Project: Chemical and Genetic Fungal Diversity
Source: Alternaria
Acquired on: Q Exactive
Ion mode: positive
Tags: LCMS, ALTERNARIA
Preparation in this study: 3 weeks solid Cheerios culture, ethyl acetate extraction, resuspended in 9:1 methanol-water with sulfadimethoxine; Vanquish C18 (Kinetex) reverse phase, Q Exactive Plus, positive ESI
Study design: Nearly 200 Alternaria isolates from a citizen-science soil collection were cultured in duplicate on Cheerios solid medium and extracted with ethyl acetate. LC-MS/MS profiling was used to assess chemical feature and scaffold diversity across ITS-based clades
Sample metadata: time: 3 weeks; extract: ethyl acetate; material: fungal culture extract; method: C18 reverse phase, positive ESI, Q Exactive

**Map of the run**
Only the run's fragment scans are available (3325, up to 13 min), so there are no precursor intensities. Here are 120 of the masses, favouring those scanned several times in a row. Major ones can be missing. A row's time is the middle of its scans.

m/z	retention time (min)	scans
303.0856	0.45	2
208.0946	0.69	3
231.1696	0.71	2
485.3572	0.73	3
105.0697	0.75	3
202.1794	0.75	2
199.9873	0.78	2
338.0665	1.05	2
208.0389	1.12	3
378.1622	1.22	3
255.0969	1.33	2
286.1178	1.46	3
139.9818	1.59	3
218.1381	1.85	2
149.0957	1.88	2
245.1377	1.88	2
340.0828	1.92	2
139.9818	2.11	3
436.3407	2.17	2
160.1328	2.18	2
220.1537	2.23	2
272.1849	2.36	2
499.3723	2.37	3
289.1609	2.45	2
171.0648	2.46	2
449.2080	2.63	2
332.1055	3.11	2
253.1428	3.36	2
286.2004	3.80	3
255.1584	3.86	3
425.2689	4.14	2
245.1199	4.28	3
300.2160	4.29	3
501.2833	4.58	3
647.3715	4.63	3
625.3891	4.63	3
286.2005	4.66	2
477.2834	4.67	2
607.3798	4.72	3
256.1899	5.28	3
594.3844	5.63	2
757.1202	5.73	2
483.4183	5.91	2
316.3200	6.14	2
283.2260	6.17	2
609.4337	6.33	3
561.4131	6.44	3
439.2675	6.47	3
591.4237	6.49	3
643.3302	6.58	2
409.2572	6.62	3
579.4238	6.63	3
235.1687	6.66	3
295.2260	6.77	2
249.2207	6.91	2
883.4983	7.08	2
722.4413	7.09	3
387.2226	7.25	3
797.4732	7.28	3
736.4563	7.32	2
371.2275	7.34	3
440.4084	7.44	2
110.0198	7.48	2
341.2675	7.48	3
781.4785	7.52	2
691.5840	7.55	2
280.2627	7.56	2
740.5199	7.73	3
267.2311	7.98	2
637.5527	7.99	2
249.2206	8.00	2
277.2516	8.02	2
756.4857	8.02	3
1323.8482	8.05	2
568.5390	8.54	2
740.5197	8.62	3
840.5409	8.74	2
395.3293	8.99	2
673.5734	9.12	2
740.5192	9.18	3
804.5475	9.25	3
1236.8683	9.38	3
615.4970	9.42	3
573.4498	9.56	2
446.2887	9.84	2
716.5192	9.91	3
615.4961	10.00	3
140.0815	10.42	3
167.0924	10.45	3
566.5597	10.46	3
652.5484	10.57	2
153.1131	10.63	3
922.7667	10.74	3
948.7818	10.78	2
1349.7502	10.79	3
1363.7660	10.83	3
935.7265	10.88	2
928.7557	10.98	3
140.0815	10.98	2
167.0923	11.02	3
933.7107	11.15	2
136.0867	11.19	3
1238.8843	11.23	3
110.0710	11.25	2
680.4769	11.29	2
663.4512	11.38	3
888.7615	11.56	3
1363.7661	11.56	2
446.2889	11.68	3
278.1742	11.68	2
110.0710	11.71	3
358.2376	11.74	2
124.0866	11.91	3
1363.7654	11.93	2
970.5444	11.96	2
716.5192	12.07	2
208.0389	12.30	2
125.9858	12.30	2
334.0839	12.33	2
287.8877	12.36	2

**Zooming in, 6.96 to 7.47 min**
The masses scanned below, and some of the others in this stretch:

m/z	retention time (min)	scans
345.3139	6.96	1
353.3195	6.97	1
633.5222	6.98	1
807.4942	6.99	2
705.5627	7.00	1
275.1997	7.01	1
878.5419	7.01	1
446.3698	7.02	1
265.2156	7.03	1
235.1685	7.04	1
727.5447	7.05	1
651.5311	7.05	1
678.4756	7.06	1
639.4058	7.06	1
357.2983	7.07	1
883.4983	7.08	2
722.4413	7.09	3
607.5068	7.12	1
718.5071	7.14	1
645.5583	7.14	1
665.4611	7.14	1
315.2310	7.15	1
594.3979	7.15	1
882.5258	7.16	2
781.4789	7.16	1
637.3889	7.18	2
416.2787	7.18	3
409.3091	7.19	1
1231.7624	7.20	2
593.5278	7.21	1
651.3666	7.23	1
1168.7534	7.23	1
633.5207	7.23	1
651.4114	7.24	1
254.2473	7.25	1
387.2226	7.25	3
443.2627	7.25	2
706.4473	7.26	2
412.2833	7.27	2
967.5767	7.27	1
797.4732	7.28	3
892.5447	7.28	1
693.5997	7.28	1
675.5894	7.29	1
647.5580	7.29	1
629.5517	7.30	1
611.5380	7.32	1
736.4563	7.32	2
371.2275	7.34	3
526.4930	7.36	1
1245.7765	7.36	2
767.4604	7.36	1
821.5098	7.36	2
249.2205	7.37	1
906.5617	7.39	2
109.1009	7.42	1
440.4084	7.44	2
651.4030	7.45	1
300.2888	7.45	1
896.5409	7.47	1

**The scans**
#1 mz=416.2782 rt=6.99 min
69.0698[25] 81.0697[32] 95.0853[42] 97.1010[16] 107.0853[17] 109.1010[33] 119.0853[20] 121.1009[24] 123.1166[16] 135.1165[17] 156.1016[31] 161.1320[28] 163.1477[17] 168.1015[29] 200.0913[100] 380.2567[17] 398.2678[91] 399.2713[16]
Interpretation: C25H38NO4+; most likely C25H37NO4 as [M+H]+. No structure assigned.
Chance of each structure for C25H37NO4 [M+H]+: CC1CC(C)C2C(C=CC(C3(C)OC3C)C2C(=O)C2=C(O)C(C(C)C)N(C)C2=O)C1: 0.17 | other: 0.83
Peak assignments: 69.0698 = C5H9+ | 81.0697 = C6H9+ | 95.0853 = C7H11+ | 97.1010 = C7H13+ | 107.0853 = C8H11+ | 109.1010 = C8H13+ | 119.0853 = C9H11+ | 123.1166 = C9H15+ | 135.1165 = C10H15+ | 156.1016 = C8H14NO2+ | 161.1320 = C12H17+ | 163.1477 = C12H19+ | 168.1015 = C9H14NO2+ | 200.0913 = C9H14NO4+ | 380.2567 = C25H34NO2+ loss of 2 H2O | 398.2678 = C25H36NO3+ loss of H2O

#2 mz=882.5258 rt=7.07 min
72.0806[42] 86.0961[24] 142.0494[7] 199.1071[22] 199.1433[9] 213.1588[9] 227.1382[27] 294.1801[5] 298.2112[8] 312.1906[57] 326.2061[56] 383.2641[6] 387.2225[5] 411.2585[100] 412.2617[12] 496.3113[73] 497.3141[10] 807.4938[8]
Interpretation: Fragments with one fitting formula: 142.0494 C6H8NO3+, 86.0961 C5H12N+, 72.0806 C4H10N+. Often a marker: 86.0961 (leucine or isoleucine immonium); isomers are possible.

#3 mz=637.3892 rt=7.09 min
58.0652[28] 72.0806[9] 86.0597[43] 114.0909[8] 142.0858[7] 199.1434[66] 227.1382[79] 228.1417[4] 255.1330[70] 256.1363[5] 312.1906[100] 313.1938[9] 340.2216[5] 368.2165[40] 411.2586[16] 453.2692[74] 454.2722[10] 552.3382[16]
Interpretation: Ion formula probably C31H53N6O8+.
Peak assignments: 58.0652 = C3H8N+ | 72.0806 = C4H10N+ | 86.0597 = C4H8NO+ | 114.0909 = C6H12NO+ | 142.0858 = C7H12NO2+ | 199.1434 = C10H19N2O2+ | 227.1382 = C11H19N2O3+ | 255.1330 = C12H19N2O4+ | 312.1906 = C15H26N3O4+ | 340.2216 = C17H30N3O4+ | 368.2165 = C18H30N3O5+ | 411.2586 = C20H35N4O5+ | 453.2692 = C22H37N4O6+ | 552.3382 = C27H46N5O7+ loss of C4H7NO

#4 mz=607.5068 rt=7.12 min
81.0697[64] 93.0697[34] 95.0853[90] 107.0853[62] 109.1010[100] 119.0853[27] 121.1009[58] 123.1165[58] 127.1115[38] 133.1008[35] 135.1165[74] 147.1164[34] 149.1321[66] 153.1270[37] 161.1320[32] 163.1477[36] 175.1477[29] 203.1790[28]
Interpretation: Ion C41H67O3+; neutral C41H66O3, RDBE 9; structure open.
Peak assignments: 81.0697 = C6H9+ | 93.0697 = C7H9+ | 95.0853 = C7H11+ | 107.0853 = C8H11+ | 109.1010 = C8H13+ | 119.0853 = C9H11+ | 123.1165 = C9H15+ | 127.1115 = C8H15O+ | 133.1008 = C10H13+ | 135.1165 = C10H15+ | 147.1164 = C11H15+ | 149.1321 = C11H17+ | 153.1270 = C10H17O+ | 161.1320 = C12H17+ | 163.1477 = C12H19+ | 175.1477 = C13H19+ | 203.1790 = C15H23+

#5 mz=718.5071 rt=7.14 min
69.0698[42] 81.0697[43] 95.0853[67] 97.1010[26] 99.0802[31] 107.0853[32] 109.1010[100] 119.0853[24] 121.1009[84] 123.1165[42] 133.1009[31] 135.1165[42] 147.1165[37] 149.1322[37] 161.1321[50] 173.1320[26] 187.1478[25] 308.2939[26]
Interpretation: Candidate ion formulas, none certain: C38H72NO11+, score 0.71. If C38H72NO11+: assigned ions: 308.2939 C20H38NO+, 187.1478 C14H19+, 173.1320 C13H17+, 161.1321 C12H17+, 149.1322 C11H17+, 147.1165 C11H15+, 135.1165 C10H15+, 133.1009 C10H13+, 123.1165 C9H15+, 119.0853 C9H11+, 109.1010 C8H13+, 107.0853 C8H11+, 99.0802 C6H11O+, 97.1010 C7H13+, 95.0853 C7H11+, 81.0697 C6H9+, 69.0698 C5H9+.

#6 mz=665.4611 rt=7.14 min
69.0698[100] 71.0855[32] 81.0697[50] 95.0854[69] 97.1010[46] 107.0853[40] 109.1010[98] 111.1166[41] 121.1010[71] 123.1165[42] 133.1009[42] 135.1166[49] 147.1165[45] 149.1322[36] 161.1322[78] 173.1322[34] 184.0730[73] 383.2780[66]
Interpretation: Candidate ion formulas, none certain: C38H65O9+, score 0.81. Top candidate: [M+H]+ of C38H64O9. If C38H65O9+: assigned ions: 383.2780 C22H39O5+, 173.1322 C13H17+, 161.1322 C12H17+, 149.1322 C11H17+, 147.1165 C11H15+, 135.1166 C10H15+, 133.1009 C10H13+, 123.1165 C9H15+, 111.1166 C8H15+, 109.1010 C8H13+, 107.0853 C8H11+, 97.1010 C7H13+, 95.0854 C7H11+, 81.0697 C6H9+, 71.0855 C5H11+, 69.0698 C5H9+.

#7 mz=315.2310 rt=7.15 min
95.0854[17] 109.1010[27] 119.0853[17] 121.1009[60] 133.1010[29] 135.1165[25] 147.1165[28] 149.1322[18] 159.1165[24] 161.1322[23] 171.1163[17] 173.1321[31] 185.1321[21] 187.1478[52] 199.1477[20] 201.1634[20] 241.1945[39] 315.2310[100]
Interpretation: Ion formula probably C21H31O2+.
Peak assignments: 95.0854 = C7H11+ | 109.1010 = C8H13+ | 119.0853 = C9H11+ | 133.1010 = C10H13+ | 135.1165 = C10H15+ | 147.1165 = C11H15+ | 149.1322 = C11H17+ | 159.1165 = C12H15+ | 161.1322 = C12H17+ | 171.1163 = C13H15+ | 173.1321 = C13H17+ | 185.1321 = C14H17+ | 187.1478 = C14H19+ | 199.1477 = C15H19+ | 201.1634 = C15H21+ | 241.1945 = C18H25+ loss of C3H6O2 | 315.2310 = C21H31O2+ precursor

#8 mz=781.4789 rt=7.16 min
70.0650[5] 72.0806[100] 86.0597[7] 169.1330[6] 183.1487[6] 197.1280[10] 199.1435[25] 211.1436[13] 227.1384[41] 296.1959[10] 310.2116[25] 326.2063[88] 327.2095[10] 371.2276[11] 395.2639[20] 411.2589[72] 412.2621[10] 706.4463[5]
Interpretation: C37H65N8O10+; most likely C37H64N8O10 as [M+H]+. No structure assigned. This scan alone may not settle the call.
Peak assignments: 70.0650 = C4H8N+ | 72.0806 = C4H10N+ | 86.0597 = C4H8NO+ | 169.1330 = C9H17N2O+ | 183.1487 = C10H19N2O+ | 197.1280 = C10H17N2O2+ | 199.1435 = C10H19N2O2+ | 211.1436 = C11H19N2O2+ | 227.1384 = C11H19N2O3+ | 296.1959 = C15H26N3O3+ | 310.2116 = C16H28N3O3+ | 326.2063 = C16H28N3O4+ | 706.4463 = C35H60N7O8+ loss of C2H5NO2

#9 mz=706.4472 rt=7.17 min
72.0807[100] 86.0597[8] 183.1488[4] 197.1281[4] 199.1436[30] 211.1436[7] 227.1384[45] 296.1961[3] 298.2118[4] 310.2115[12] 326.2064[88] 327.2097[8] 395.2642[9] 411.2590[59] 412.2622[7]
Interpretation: Ion formula probably C35H60N7O8+.
Peak assignments: 72.0807 = C4H10N+ | 86.0597 = C4H8NO+ | 199.1436 = C10H19N2O2+ | 211.1436 = C11H19N2O2+ | 227.1384 = C11H19N2O3+ | 298.2118 = C15H28N3O3+ | 310.2115 = C16H28N3O3+ | 326.2064 = C16H28N3O4+ | 411.2590 = C20H35N4O5+

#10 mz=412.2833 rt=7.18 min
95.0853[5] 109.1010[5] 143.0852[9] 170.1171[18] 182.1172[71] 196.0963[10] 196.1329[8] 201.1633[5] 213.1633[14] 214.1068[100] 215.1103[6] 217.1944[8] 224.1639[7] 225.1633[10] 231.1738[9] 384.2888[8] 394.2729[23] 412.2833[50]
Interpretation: The ion is C26H38NO3+. Likely class: Prenol lipids.
Peak assignments: 95.0853 = C7H11+ | 109.1010 = C8H13+ | 143.0852 = C11H11+ | 170.1171 = C9H16NO2+ | 182.1172 = C10H16NO2+ | 196.0963 = C10H14NO3+ | 196.1329 = C11H18NO2+ | 201.1633 = C15H21+ | 213.1633 = C16H21+ | 217.1944 = C16H25+ | 224.1639 = C13H22NO2+ | 225.1633 = C17H21+ | 231.1738 = C16H23O+ | 384.2888 = C25H38NO2+ loss of CO | 394.2729 = C26H36NO2+ loss of H2O | 412.2833 = C26H38NO3+ precursor

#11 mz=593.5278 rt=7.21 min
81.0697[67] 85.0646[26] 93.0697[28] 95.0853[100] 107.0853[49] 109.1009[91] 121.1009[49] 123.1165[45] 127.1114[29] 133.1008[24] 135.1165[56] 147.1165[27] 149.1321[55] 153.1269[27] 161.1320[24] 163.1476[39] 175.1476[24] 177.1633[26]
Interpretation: Ion formula probably C41H69O2+.
Peak assignments: 81.0697 = C6H9+ | 85.0646 = C5H9O+ | 93.0697 = C7H9+ | 95.0853 = C7H11+ | 107.0853 = C8H11+ | 109.1009 = C8H13+ | 123.1165 = C9H15+ | 127.1114 = C8H15O+ | 133.1008 = C10H13+ | 135.1165 = C10H15+ | 147.1165 = C11H15+ | 149.1321 = C11H17+ | 153.1269 = C10H17O+ | 161.1320 = C12H17+ | 163.1476 = C12H19+ | 175.1476 = C13H19+ | 177.1633 = C13H21+

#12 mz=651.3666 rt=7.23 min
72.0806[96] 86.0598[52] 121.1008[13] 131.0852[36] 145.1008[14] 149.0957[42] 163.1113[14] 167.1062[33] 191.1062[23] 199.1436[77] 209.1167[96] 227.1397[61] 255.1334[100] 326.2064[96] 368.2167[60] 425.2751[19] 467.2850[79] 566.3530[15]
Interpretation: Fragments with one fitting formula: 163.1113 C11H15O+, 149.0957 C10H13O+, 145.1008 C11H13+, 131.0852 C10H11+, 86.0598 C4H8NO+, 72.0806 C4H10N+.

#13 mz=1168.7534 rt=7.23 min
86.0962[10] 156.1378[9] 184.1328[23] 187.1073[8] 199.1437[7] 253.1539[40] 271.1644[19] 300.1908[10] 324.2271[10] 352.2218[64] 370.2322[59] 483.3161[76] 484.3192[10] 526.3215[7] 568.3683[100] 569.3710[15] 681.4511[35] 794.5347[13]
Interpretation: Fragments with one fitting formula: 156.1378 C9H18NO+, 86.0962 C5H12N+.

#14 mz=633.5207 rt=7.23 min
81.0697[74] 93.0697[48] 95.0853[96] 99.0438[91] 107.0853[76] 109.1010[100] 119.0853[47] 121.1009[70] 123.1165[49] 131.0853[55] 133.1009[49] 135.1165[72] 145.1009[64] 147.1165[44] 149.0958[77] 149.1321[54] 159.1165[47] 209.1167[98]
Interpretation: Candidate ion formulas, none certain: C43H69O3+, score 0.60. Top candidate: [M+H]+ of C43H68O3. If C43H69O3+: assigned product ions: 209.1167 C12H17O3+, 159.1165 C12H15+, 149.1321 C11H17+, 149.0958 C10H13O+, 147.1165 C11H15+, 145.1009 C11H13+, 135.1165 C10H15+, 133.1009 C10H13+, 131.0853 C10H11+, 123.1165 C9H15+, 119.0853 C9H11+, 109.1010 C8H13+, 107.0853 C8H11+, 99.0438 C5H7O2+, 95.0853 C7H11+, 93.0697 C7H9+, 81.0697 C6H9+.

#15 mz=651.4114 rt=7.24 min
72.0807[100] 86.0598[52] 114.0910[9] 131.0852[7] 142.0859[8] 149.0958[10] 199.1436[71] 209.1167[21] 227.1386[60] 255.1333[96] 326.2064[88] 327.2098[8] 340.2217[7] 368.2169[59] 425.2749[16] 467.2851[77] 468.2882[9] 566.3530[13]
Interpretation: Possibly a dimer of the ion at 326.2064. Fragments with one fitting formula: 149.0958 C10H13O+, 142.0859 C7H12NO2+, 131.0852 C10H11+, 114.0910 C6H12NO+, 86.0598 C4H8NO+, 72.0807 C4H10N+.

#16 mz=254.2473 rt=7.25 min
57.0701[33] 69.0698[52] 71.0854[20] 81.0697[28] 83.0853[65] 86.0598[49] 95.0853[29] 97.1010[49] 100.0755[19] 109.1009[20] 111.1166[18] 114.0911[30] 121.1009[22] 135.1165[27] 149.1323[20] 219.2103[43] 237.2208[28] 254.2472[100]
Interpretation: C16H32NO+; most likely C16H31NO as [M+H]+. No structure assigned.
Peak assignments: 57.0701 = C4H9+ | 69.0698 = C5H9+ | 71.0854 = C5H11+ | 81.0697 = C6H9+ | 83.0853 = C6H11+ | 86.0598 = C4H8NO+ | 95.0853 = C7H11+ | 97.1010 = C7H13+ | 100.0755 = C5H10NO+ | 109.1009 = C8H13+ | 111.1166 = C8H15+ | 114.0911 = C6H12NO+ | 135.1165 = C10H15+ | 219.2103 = C16H27+ loss of H2O + NH3 | 237.2208 = C16H29O+ loss of NH3 | 254.2472 = C16H32NO+ precursor

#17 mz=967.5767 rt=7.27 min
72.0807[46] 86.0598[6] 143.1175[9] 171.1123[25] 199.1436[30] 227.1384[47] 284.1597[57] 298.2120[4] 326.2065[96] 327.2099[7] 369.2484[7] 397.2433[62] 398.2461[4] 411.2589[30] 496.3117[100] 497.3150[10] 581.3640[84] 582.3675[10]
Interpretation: Fragments with one fitting formula: 171.1123 C8H15N2O2+, 143.1175 C7H15N2O+, 86.0598 C4H8NO+, 72.0807 C4H10N+.

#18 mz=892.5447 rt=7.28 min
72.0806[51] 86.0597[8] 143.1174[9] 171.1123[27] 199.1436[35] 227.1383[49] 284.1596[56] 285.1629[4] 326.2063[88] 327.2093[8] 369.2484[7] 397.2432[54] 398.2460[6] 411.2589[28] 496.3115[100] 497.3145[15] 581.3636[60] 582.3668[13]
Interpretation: Fragments with one fitting formula: 171.1123 C8H15N2O2+, 143.1174 C7H15N2O+, 86.0597 C4H8NO+, 72.0806 C4H10N+.

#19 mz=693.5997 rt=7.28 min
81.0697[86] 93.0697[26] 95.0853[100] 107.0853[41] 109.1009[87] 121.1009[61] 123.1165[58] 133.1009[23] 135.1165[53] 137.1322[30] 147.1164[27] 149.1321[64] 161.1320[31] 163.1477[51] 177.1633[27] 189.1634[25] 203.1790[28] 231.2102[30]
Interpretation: Candidate ion formulas, none certain: C43H81O6+, score 0.82. Top candidate: [M+H]+ of C43H80O6. If C43H81O6+: assigned ions: 231.2102 C17H27+, 203.1790 C15H23+, 189.1634 C14H21+, 177.1633 C13H21+, 163.1477 C12H19+, 161.1320 C12H17+, 149.1321 C11H17+, 147.1164 C11H15+, 137.1322 C10H17+, 135.1165 C10H15+, 133.1009 C10H13+, 123.1165 C9H15+, 109.1009 C8H13+, 107.0853 C8H11+, 95.0853 C7H11+, 93.0697 C7H9+, 81.0697 C6H9+.

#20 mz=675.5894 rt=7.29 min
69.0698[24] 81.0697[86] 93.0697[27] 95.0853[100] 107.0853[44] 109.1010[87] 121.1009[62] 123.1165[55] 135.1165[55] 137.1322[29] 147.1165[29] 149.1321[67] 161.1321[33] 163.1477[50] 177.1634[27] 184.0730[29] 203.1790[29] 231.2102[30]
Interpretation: Ion C43H79O5+; neutral C43H78O5, RDBE 5; structure open.
Peak assignments: 69.0698 = C5H9+ | 81.0697 = C6H9+ | 93.0697 = C7H9+ | 95.0853 = C7H11+ | 107.0853 = C8H11+ | 109.1010 = C8H13+ | 123.1165 = C9H15+ | 135.1165 = C10H15+ | 137.1322 = C10H17+ | 147.1165 = C11H15+ | 149.1321 = C11H17+ | 161.1321 = C12H17+ | 163.1477 = C12H19+ | 177.1634 = C13H21+ | 203.1790 = C15H23+ | 231.2102 = C17H27+

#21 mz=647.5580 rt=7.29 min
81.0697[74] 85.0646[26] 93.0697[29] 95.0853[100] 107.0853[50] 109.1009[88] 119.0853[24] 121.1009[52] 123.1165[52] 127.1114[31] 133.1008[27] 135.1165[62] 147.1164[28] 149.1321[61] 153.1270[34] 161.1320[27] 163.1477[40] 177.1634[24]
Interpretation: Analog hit: DG 36:2 | [M+H]+ | delta +26.0157 | +C2H2. So [M+H]+ of C41H74O5. The formula is firmer than the structure.
Peak assignments: 81.0697 = C6H9+ | 85.0646 = C5H9O+ | 93.0697 = C7H9+ | 95.0853 = C7H11+ | 107.0853 = C8H11+ | 109.1009 = C8H13+ | 119.0853 = C9H11+ | 123.1165 = C9H15+ | 133.1008 = C10H13+ | 135.1165 = C10H15+ | 147.1164 = C11H15+ | 149.1321 = C11H17+ | 153.1270 = C10H17O+ | 161.1320 = C12H17+ | 163.1477 = C12H19+ | 177.1634 = C13H21+

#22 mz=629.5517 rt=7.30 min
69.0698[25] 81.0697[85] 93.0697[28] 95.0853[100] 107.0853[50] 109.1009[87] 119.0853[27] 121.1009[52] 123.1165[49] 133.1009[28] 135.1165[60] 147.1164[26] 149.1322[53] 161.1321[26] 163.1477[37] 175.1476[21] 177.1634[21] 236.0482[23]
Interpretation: Fragments with one fitting formula: 163.1477 C12H19+, 161.1321 C12H17+, 149.1322 C11H17+, 147.1164 C11H15+, 135.1165 C10H15+, 133.1009 C10H13+, 123.1165 C9H15+, 119.0853 C9H11+, 109.1009 C8H13+, 107.0853 C8H11+, 95.0853 C7H11+, 93.0697 C7H9+, 81.0697 C6H9+, 69.0698 C5H9+.

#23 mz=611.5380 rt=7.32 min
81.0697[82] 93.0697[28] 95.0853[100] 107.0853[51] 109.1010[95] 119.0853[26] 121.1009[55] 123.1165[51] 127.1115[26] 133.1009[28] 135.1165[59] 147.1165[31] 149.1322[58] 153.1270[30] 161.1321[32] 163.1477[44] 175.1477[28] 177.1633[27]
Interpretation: Elutes with scan 21, and together they fit one molecule, C41H74O5, as [M+H]+ there and [M+H-2H2O]+ here. So this ion is probably C41H71O3+.
Peak assignments: 81.0697 = C6H9+ | 93.0697 = C7H9+ | 95.0853 = C7H11+ | 107.0853 = C8H11+ | 109.1010 = C8H13+ | 119.0853 = C9H11+ | 123.1165 = C9H15+ | 127.1115 = C8H15O+ | 133.1009 = C10H13+ | 135.1165 = C10H15+ | 147.1165 = C11H15+ | 149.1322 = C11H17+ | 153.1270 = C10H17O+ | 161.1321 = C12H17+ | 163.1477 = C12H19+ | 175.1477 = C13H19+ | 177.1633 = C13H21+

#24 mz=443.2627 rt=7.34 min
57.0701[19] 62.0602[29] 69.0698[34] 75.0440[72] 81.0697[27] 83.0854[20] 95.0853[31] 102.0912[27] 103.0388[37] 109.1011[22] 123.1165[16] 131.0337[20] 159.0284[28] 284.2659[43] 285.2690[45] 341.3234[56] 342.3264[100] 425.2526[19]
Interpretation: C23H39O8+; most likely C23H38O8 as [M+H]+. No structure assigned. This scan alone may not settle the call.
Peak assignments: 57.0701 = C4H9+ | 69.0698 = C5H9+ | 75.0440 = C3H7O2+ | 81.0697 = C6H9+ | 83.0854 = C6H11+ | 95.0853 = C7H11+ | 103.0388 = C4H7O3+ | 109.1011 = C8H13+ | 123.1165 = C9H15+ | 131.0337 = C5H7O4+ | 159.0284 = C6H7O5+ | 425.2526 = C23H37O7+ loss of H2O

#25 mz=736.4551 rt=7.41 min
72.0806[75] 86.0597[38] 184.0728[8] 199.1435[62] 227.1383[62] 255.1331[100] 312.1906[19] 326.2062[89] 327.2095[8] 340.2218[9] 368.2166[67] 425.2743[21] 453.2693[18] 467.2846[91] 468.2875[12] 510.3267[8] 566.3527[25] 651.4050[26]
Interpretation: Fragments with one fitting formula: 86.0597 C4H8NO+, 72.0806 C4H10N+.

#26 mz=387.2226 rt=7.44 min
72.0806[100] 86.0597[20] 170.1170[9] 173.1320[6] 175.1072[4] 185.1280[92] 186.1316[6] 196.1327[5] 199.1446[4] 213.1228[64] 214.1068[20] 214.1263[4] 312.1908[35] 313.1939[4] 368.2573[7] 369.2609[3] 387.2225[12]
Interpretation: C17H31N4O6+; most likely C17H30N4O6 as [M+H]+. No structure assigned. Likely class: Polypeptides.
Chance of each structure for C17H30N4O6 [M+H]+: CC(C)C(NC(=O)C1CC(O)CN1)C(=O)NC(C(=O)NCC(=O)O)C(C)C (in silico): 0.20 | other: 0.80
Peak assignments: 72.0806 = C4H10N+ | 86.0597 = C4H8NO+ | 170.1170 = C9H16NO2+ | 173.1320 = C13H17+ | 185.1280 = C9H17N2O2+ | 196.1327 = C11H18NO2+ | 199.1446 = C10H19N2O2+ | 213.1228 = C10H17N2O3+ | 214.1068 = C10H16NO4+ | 312.1908 = C15H26N3O4+ loss of C2H5NO2 | 387.2225 = C17H31N4O6+ precursor

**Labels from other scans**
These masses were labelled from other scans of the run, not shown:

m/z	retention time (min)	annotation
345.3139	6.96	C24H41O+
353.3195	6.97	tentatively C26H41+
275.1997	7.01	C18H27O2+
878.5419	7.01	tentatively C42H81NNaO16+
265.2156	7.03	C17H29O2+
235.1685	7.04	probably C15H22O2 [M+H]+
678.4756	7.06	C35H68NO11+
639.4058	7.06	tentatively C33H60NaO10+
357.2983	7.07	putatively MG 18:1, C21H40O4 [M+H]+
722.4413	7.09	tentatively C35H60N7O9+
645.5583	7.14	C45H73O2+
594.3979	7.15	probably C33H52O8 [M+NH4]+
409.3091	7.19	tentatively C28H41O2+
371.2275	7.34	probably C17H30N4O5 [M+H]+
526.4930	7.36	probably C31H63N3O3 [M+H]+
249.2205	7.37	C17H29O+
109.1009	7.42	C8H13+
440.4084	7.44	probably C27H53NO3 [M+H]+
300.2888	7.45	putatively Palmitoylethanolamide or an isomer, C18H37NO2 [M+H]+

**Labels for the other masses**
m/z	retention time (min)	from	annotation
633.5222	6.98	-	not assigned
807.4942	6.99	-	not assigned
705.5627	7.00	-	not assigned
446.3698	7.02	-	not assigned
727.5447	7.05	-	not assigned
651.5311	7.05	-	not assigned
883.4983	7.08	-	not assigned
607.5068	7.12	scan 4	C41H67O3+
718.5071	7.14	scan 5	not assigned
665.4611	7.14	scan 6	not assigned
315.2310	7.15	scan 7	tentatively C21H31O2+
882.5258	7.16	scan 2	not assigned
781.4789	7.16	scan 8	probably C37H64N8O10 [M+H]+
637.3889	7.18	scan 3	tentatively C31H53N6O8+
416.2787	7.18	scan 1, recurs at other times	probably C25H37NO4 [M+H]+ (perhaps background, or a peak's tail)
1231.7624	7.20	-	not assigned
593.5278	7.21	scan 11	tentatively C41H69O2+
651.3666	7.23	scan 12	not assigned
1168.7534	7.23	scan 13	not assigned
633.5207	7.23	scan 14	not assigned
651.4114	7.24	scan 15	not assigned
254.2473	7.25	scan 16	probably C16H31NO [M+H]+
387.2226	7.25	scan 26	probably C17H30N4O6 [M+H]+
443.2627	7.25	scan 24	probably C23H38O8 [M+H]+
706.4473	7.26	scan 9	tentatively C35H60N7O8+
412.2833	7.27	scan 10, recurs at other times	C26H38NO3+ (perhaps background, or a peak's tail)
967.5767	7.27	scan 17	not assigned
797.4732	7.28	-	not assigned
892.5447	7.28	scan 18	not assigned
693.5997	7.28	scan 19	not assigned
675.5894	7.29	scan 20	C43H79O5+
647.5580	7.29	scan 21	probably C41H74O5 [M+H]+
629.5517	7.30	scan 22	not assigned
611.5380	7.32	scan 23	probably C41H70O3 [M+H]+
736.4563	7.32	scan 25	not assigned
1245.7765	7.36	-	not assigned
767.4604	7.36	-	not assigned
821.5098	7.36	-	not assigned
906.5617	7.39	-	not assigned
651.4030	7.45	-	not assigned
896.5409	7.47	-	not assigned